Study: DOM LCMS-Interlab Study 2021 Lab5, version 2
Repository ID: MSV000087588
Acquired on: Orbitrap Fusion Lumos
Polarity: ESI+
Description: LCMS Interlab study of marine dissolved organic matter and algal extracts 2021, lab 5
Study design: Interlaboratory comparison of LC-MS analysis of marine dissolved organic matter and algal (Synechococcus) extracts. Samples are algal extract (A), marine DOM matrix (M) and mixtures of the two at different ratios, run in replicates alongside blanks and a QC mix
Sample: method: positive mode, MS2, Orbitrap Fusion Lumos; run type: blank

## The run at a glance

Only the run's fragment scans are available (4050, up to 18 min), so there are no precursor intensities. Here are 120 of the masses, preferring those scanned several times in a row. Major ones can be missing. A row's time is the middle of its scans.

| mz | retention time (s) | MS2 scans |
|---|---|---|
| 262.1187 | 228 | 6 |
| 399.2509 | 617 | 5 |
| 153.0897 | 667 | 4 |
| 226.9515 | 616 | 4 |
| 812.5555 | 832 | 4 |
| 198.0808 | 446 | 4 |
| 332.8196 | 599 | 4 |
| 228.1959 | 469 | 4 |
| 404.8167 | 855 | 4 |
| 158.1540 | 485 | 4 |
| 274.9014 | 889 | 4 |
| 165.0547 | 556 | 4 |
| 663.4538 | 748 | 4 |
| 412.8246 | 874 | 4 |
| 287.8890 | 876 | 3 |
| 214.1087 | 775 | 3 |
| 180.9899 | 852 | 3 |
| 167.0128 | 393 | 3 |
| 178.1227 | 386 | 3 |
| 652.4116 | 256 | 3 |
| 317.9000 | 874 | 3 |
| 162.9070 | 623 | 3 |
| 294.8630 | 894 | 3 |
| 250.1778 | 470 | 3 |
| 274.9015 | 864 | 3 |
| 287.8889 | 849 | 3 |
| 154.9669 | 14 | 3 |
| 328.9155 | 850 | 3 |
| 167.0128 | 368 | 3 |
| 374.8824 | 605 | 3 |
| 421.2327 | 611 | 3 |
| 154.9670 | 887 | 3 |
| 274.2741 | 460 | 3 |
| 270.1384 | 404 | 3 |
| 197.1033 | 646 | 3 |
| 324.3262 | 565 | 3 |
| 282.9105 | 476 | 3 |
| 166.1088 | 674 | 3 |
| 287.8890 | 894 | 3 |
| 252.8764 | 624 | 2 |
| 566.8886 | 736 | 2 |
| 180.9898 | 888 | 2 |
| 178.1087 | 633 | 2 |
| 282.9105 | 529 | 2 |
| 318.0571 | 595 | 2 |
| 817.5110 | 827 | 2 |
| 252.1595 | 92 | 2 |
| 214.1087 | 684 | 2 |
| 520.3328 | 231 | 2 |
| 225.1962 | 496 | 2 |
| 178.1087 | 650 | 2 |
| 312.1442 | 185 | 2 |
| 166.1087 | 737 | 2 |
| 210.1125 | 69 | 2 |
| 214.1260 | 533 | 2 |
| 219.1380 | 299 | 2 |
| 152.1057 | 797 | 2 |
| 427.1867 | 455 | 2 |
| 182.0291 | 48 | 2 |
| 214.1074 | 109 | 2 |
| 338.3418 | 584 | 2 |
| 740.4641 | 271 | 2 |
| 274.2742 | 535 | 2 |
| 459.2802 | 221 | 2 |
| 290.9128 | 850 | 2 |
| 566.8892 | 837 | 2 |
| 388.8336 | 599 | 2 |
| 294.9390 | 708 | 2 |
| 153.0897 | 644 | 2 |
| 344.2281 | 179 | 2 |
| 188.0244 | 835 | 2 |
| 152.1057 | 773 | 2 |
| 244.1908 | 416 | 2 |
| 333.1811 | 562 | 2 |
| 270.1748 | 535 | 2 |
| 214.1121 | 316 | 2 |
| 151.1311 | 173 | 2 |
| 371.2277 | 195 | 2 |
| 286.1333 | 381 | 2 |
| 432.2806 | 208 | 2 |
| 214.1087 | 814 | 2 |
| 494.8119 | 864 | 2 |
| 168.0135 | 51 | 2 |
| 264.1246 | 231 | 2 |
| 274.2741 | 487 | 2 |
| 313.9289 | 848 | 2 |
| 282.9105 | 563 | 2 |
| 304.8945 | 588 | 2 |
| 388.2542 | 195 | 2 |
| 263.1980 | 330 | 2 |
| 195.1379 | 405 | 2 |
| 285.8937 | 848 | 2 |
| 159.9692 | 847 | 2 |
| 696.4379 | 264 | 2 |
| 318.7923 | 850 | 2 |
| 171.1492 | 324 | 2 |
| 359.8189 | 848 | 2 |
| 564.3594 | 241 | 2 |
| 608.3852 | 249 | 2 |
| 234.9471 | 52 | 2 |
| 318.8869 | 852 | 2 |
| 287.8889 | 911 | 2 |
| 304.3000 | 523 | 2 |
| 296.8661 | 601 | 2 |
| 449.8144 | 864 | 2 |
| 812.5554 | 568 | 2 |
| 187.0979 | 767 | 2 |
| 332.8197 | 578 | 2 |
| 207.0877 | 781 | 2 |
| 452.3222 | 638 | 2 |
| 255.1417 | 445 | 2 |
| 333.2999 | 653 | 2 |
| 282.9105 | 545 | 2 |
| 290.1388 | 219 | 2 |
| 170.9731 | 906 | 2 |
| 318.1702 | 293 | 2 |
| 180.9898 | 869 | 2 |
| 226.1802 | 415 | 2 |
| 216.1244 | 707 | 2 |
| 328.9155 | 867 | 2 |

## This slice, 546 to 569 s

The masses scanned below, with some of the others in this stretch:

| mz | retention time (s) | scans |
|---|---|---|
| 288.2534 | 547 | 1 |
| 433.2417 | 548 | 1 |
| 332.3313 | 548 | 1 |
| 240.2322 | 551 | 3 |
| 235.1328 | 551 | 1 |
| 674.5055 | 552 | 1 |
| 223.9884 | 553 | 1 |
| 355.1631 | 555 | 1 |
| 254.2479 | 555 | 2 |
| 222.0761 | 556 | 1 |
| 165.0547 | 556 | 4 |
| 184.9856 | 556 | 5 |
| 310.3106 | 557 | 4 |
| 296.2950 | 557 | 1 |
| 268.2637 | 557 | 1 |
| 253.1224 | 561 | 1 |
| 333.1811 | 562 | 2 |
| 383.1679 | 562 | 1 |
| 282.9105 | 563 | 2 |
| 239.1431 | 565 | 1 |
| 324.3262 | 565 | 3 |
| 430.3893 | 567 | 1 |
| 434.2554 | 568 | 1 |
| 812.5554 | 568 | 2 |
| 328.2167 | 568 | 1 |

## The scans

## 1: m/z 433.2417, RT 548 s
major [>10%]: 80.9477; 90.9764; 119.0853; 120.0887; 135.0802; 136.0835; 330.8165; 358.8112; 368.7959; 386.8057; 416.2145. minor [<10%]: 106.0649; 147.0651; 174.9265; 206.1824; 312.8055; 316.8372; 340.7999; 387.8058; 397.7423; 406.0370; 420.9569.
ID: Mass differences fit NH3 to 416.2145. By mass alone: 147.0651 C6H11O4+, 135.0802 C9H11O+, 119.0853 C9H11+, 106.0649 C7H8N+. No confident formula. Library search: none.

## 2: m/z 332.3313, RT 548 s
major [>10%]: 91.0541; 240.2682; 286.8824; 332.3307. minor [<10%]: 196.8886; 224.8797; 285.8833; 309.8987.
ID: Ion formula probably C23H42N+. A better scan would help confirm this.
Assigned peaks:
- 332.3307 precursor
- 240.2682 C16H34N+ (loss of C7H8)
- 91.0541 C7H7+

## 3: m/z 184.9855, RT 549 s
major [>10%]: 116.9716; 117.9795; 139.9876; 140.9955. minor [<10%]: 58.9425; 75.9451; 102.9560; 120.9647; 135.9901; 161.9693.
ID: Likely inorganic or metal-containing ion.

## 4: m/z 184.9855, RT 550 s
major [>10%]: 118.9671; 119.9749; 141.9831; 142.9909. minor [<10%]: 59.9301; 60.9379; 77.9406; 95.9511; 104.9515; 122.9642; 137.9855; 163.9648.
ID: Likely inorganic or metal-containing ion.

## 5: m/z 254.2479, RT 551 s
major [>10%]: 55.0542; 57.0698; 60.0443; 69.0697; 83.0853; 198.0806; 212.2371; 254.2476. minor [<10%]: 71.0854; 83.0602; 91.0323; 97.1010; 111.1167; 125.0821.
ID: Ion formula C16H32NO+; adduct and structure open.
Assigned peaks:
- 254.2476 precursor
- 212.2371 C14H30N+ (loss of C2H2O)
- 111.1167 C8H15+
- 97.1010 C7H13+
- 83.0853 C6H11+
- 71.0854 C5H11+
- 69.0697 C5H9+
- 60.0443 C2H6NO+
- 57.0698 C4H9+
- 55.0542 C4H7+

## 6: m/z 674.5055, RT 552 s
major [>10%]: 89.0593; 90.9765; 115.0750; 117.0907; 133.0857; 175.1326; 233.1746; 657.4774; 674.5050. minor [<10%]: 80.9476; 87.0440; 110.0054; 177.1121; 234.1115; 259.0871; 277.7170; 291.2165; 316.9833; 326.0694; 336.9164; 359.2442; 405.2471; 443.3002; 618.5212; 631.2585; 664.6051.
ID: Tentatively PPG (11), CC(O)COC(C)COC(C)COC(C)COC(C)COC(C)COC(C)COC(C)COC(C)COC(C)COC(C)CO (C33H68O12, [M+NH4]+). Likely class: Organooxygen compounds.
Assigned peaks:
- 674.5050 precursor
- 657.4774 C33H69O12+ (loss of NH3)
- 291.2165 C15H31O5+
- 234.1115 C13H16NO3+
- 233.1746 C12H25O4+
- 177.1121 C8H17O4+
- 175.1326 C9H19O3+
- 133.0857 C6H13O3+
- 117.0907 C6H13O2+
- 115.0750 C6H11O2+
- 89.0593 C4H9O2+
- 87.0440 C4H7O2+
Structure candidates for C33H68O12 [M+NH4]+, most likely first:
- 65% PPG (11), CC(O)COC(C)COC(C)COC(C)COC(C)COC(C)COC(C)COC(C)COC(C)COC(C)COC(C)CO
- 35% something else

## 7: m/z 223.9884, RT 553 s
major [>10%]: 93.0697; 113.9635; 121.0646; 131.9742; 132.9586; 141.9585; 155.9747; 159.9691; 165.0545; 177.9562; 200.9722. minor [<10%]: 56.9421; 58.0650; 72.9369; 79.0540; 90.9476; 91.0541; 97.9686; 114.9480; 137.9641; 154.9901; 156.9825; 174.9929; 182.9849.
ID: Likely inorganic or metal-containing ion.

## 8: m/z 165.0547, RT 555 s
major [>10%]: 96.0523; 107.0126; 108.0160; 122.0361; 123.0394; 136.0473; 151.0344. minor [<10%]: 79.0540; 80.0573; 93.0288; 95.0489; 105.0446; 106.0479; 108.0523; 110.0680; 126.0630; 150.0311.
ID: Ion formula C9H9O3+; adduct and structure open. Some main peaks are unassigned, so the spectrum may be mixed.

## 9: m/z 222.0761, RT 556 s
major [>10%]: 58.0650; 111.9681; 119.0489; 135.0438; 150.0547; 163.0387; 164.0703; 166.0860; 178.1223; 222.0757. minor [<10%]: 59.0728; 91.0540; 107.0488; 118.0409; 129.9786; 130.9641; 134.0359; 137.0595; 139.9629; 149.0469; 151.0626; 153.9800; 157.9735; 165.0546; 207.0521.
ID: Ion formula probably C11H12NO4+.
Assigned peaks:
- 222.0757 precursor
- 166.0860 C9H12NO2+ (loss of C2O2)
- 165.0546 C9H9O3+ (loss of C2H3NO)
- 164.0703 C9H10NO2+ (loss of C2H2O2)
- 163.0387 C9H7O3+ (loss of C2H5NO)
- 150.0547 C8H8NO2+ (loss of C3H4O2)
- 149.0469 C8H7NO2+•
- 137.0595 C8H9O2+ (loss of C3H3NO2)
- 135.0438 C8H7O2+ (loss of C3H5NO2)
- 119.0489 C8H7O+
- 107.0488 C7H7O+
- 91.0540 C7H7+
- 58.0650 C3H8N+

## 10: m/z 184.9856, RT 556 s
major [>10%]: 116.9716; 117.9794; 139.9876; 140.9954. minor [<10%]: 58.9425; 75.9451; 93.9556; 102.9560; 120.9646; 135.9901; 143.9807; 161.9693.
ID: Likely inorganic or metal-containing ion.

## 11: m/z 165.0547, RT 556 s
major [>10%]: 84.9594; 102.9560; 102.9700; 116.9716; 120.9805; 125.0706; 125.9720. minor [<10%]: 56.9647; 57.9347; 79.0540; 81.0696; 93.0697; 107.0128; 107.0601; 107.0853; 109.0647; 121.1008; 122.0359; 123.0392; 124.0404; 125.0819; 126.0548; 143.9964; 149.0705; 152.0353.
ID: Likely calcium adduct ion: CaC3H13N2O3+.

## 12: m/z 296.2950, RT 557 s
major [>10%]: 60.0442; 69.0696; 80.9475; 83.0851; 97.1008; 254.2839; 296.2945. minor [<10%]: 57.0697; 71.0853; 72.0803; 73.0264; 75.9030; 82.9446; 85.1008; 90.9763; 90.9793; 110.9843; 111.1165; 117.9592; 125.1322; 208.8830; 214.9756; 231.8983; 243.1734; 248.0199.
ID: Ion formula C19H38NO+; adduct and structure open.
Assigned peaks:
- 296.2945 precursor
- 254.2839 C17H36N+ (loss of C2H2O)
- 125.1322 C9H17+
- 111.1165 C8H15+
- 97.1008 C7H13+
- 85.1008 C6H13+
- 83.0851 C6H11+
- 72.0803 C4H10N+
- 71.0853 C5H11+
- 69.0696 C5H9+
- 60.0442 C2H6NO+
- 57.0697 C4H9+

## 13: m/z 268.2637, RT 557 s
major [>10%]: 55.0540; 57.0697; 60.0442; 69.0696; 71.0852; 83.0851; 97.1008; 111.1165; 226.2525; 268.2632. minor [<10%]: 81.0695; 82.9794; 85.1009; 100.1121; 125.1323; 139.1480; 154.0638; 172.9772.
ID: Ion formula C17H34NO+; adduct and structure open.
Assigned peaks:
- 268.2632 precursor
- 226.2525 C15H32N+ (loss of C2H2O)
- 139.1480 C10H19+
- 125.1323 C9H17+
- 111.1165 C8H15+
- 100.1121 C6H14N+
- 97.1008 C7H13+
- 85.1009 C6H13+
- 83.0851 C6H11+
- 81.0695 C6H9+
- 71.0852 C5H11+
- 69.0696 C5H9+
- 60.0442 C2H6NO+
- 57.0697 C4H9+
- 55.0540 C4H7+

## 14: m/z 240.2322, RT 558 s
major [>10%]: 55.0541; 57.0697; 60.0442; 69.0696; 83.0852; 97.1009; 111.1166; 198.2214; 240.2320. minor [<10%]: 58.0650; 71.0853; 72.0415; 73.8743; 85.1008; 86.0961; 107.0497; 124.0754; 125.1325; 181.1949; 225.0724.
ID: Ion formula C15H30NO+; adduct and structure open.
Assigned peaks:
- 240.2320 precursor
- 198.2214 C13H28N+ (loss of C2H2O)
- 181.1949 C13H25+ (loss of C2H5NO)
- 125.1325 C9H17+
- 111.1166 C8H15+
- 97.1009 C7H13+
- 86.0961 C5H12N+
- 85.1008 C6H13+
- 83.0852 C6H11+
- 71.0853 C5H11+
- 69.0696 C5H9+
- 60.0442 C2H6NO+
- 58.0650 C3H8N+
- 57.0697 C4H9+
- 55.0541 C4H7+

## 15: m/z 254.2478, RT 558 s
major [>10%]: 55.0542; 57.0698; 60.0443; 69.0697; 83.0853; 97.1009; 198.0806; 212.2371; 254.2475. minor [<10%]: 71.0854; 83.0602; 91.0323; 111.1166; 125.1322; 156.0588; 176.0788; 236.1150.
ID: Ion formula C16H32NO+; adduct and structure open.
Assigned peaks:
- 254.2475 precursor
- 212.2371 C14H30N+ (loss of C2H2O)
- 111.1166 C8H15+
- 97.1009 C7H13+
- 83.0853 C6H11+
- 71.0854 C5H11+
- 69.0697 C5H9+
- 60.0443 C2H6NO+
- 57.0698 C4H9+
- 55.0542 C4H7+

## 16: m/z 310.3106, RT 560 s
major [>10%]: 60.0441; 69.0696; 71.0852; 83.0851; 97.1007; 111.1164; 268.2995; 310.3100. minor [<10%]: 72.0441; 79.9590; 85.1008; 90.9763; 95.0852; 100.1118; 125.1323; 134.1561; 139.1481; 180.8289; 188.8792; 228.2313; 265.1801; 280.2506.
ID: Ion formula C20H40NO+; adduct and structure open.
Assigned peaks:
- 310.3100 precursor
- 268.2995 C18H38N+ (loss of C2H2O)
- 228.2313 C14H30NO+ (loss of C6H10)
- 139.1481 C10H19+
- 125.1323 C9H17+
- 111.1164 C8H15+
- 100.1118 C6H14N+
- 97.1007 C7H13+
- 95.0852 C7H11+
- 85.1008 C6H13+
- 83.0851 C6H11+
- 72.0441 C3H6NO+
- 71.0852 C5H11+
- 69.0696 C5H9+
- 60.0441 C2H6NO+

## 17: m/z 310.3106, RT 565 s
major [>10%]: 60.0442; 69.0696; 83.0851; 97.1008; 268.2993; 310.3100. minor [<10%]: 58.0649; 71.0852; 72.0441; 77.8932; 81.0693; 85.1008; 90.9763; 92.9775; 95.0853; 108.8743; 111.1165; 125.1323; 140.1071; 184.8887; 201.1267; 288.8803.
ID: Ion formula C20H40NO+; adduct and structure open.
Assigned peaks:
- 310.3100 precursor
- 268.2993 C18H38N+ (loss of C2H2O)
- 140.1071 C8H14NO+
- 125.1323 C9H17+
- 111.1165 C8H15+
- 97.1008 C7H13+
- 95.0853 C7H11+
- 85.1008 C6H13+
- 83.0851 C6H11+
- 81.0693 C6H9+
- 72.0441 C3H6NO+
- 71.0852 C5H11+
- 69.0696 C5H9+
- 60.0442 C2H6NO+
- 58.0649 C3H8N+

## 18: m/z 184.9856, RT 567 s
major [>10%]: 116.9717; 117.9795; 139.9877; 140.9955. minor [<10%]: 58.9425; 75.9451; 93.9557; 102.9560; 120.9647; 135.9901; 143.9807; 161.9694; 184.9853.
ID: Likely inorganic or metal-containing ion.

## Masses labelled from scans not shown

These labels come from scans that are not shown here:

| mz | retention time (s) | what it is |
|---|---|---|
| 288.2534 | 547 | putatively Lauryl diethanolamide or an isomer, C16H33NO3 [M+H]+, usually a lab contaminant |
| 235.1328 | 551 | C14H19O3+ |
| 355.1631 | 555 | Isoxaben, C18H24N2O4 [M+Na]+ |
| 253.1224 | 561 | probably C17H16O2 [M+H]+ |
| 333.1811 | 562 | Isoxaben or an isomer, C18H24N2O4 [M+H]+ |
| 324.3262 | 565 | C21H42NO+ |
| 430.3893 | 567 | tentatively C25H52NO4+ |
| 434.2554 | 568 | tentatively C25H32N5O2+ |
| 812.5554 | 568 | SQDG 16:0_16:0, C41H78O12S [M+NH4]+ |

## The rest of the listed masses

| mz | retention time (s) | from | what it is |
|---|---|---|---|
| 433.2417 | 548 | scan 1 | unassigned |
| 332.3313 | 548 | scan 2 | tentatively C23H42N+ |
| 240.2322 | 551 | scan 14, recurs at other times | C15H30NO+ (perhaps background, or a peak's tail) |
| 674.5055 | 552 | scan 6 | tentatively PPG (11), C33H68O12 [M+NH4]+, usually a lab contaminant |
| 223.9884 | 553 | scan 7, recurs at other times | probably an inorganic or metal-containing ion (perhaps background, or a peak's tail) |
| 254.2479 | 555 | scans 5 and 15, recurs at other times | C16H32NO+ (perhaps background, or a peak's tail) |
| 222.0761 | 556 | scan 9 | tentatively C11H12NO4+ |
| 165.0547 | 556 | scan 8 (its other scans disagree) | probably C9H9O3+ (the spectrum may be mixed) |
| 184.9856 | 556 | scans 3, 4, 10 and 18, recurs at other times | probably an inorganic or metal-containing ion (perhaps background, or a peak's tail) |
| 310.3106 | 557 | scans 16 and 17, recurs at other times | C20H40NO+ (perhaps background, or a peak's tail) |
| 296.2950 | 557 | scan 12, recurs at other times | C19H38NO+ (perhaps background, or a peak's tail) |
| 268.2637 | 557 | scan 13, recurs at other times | C17H34NO+ (perhaps background, or a peak's tail) |
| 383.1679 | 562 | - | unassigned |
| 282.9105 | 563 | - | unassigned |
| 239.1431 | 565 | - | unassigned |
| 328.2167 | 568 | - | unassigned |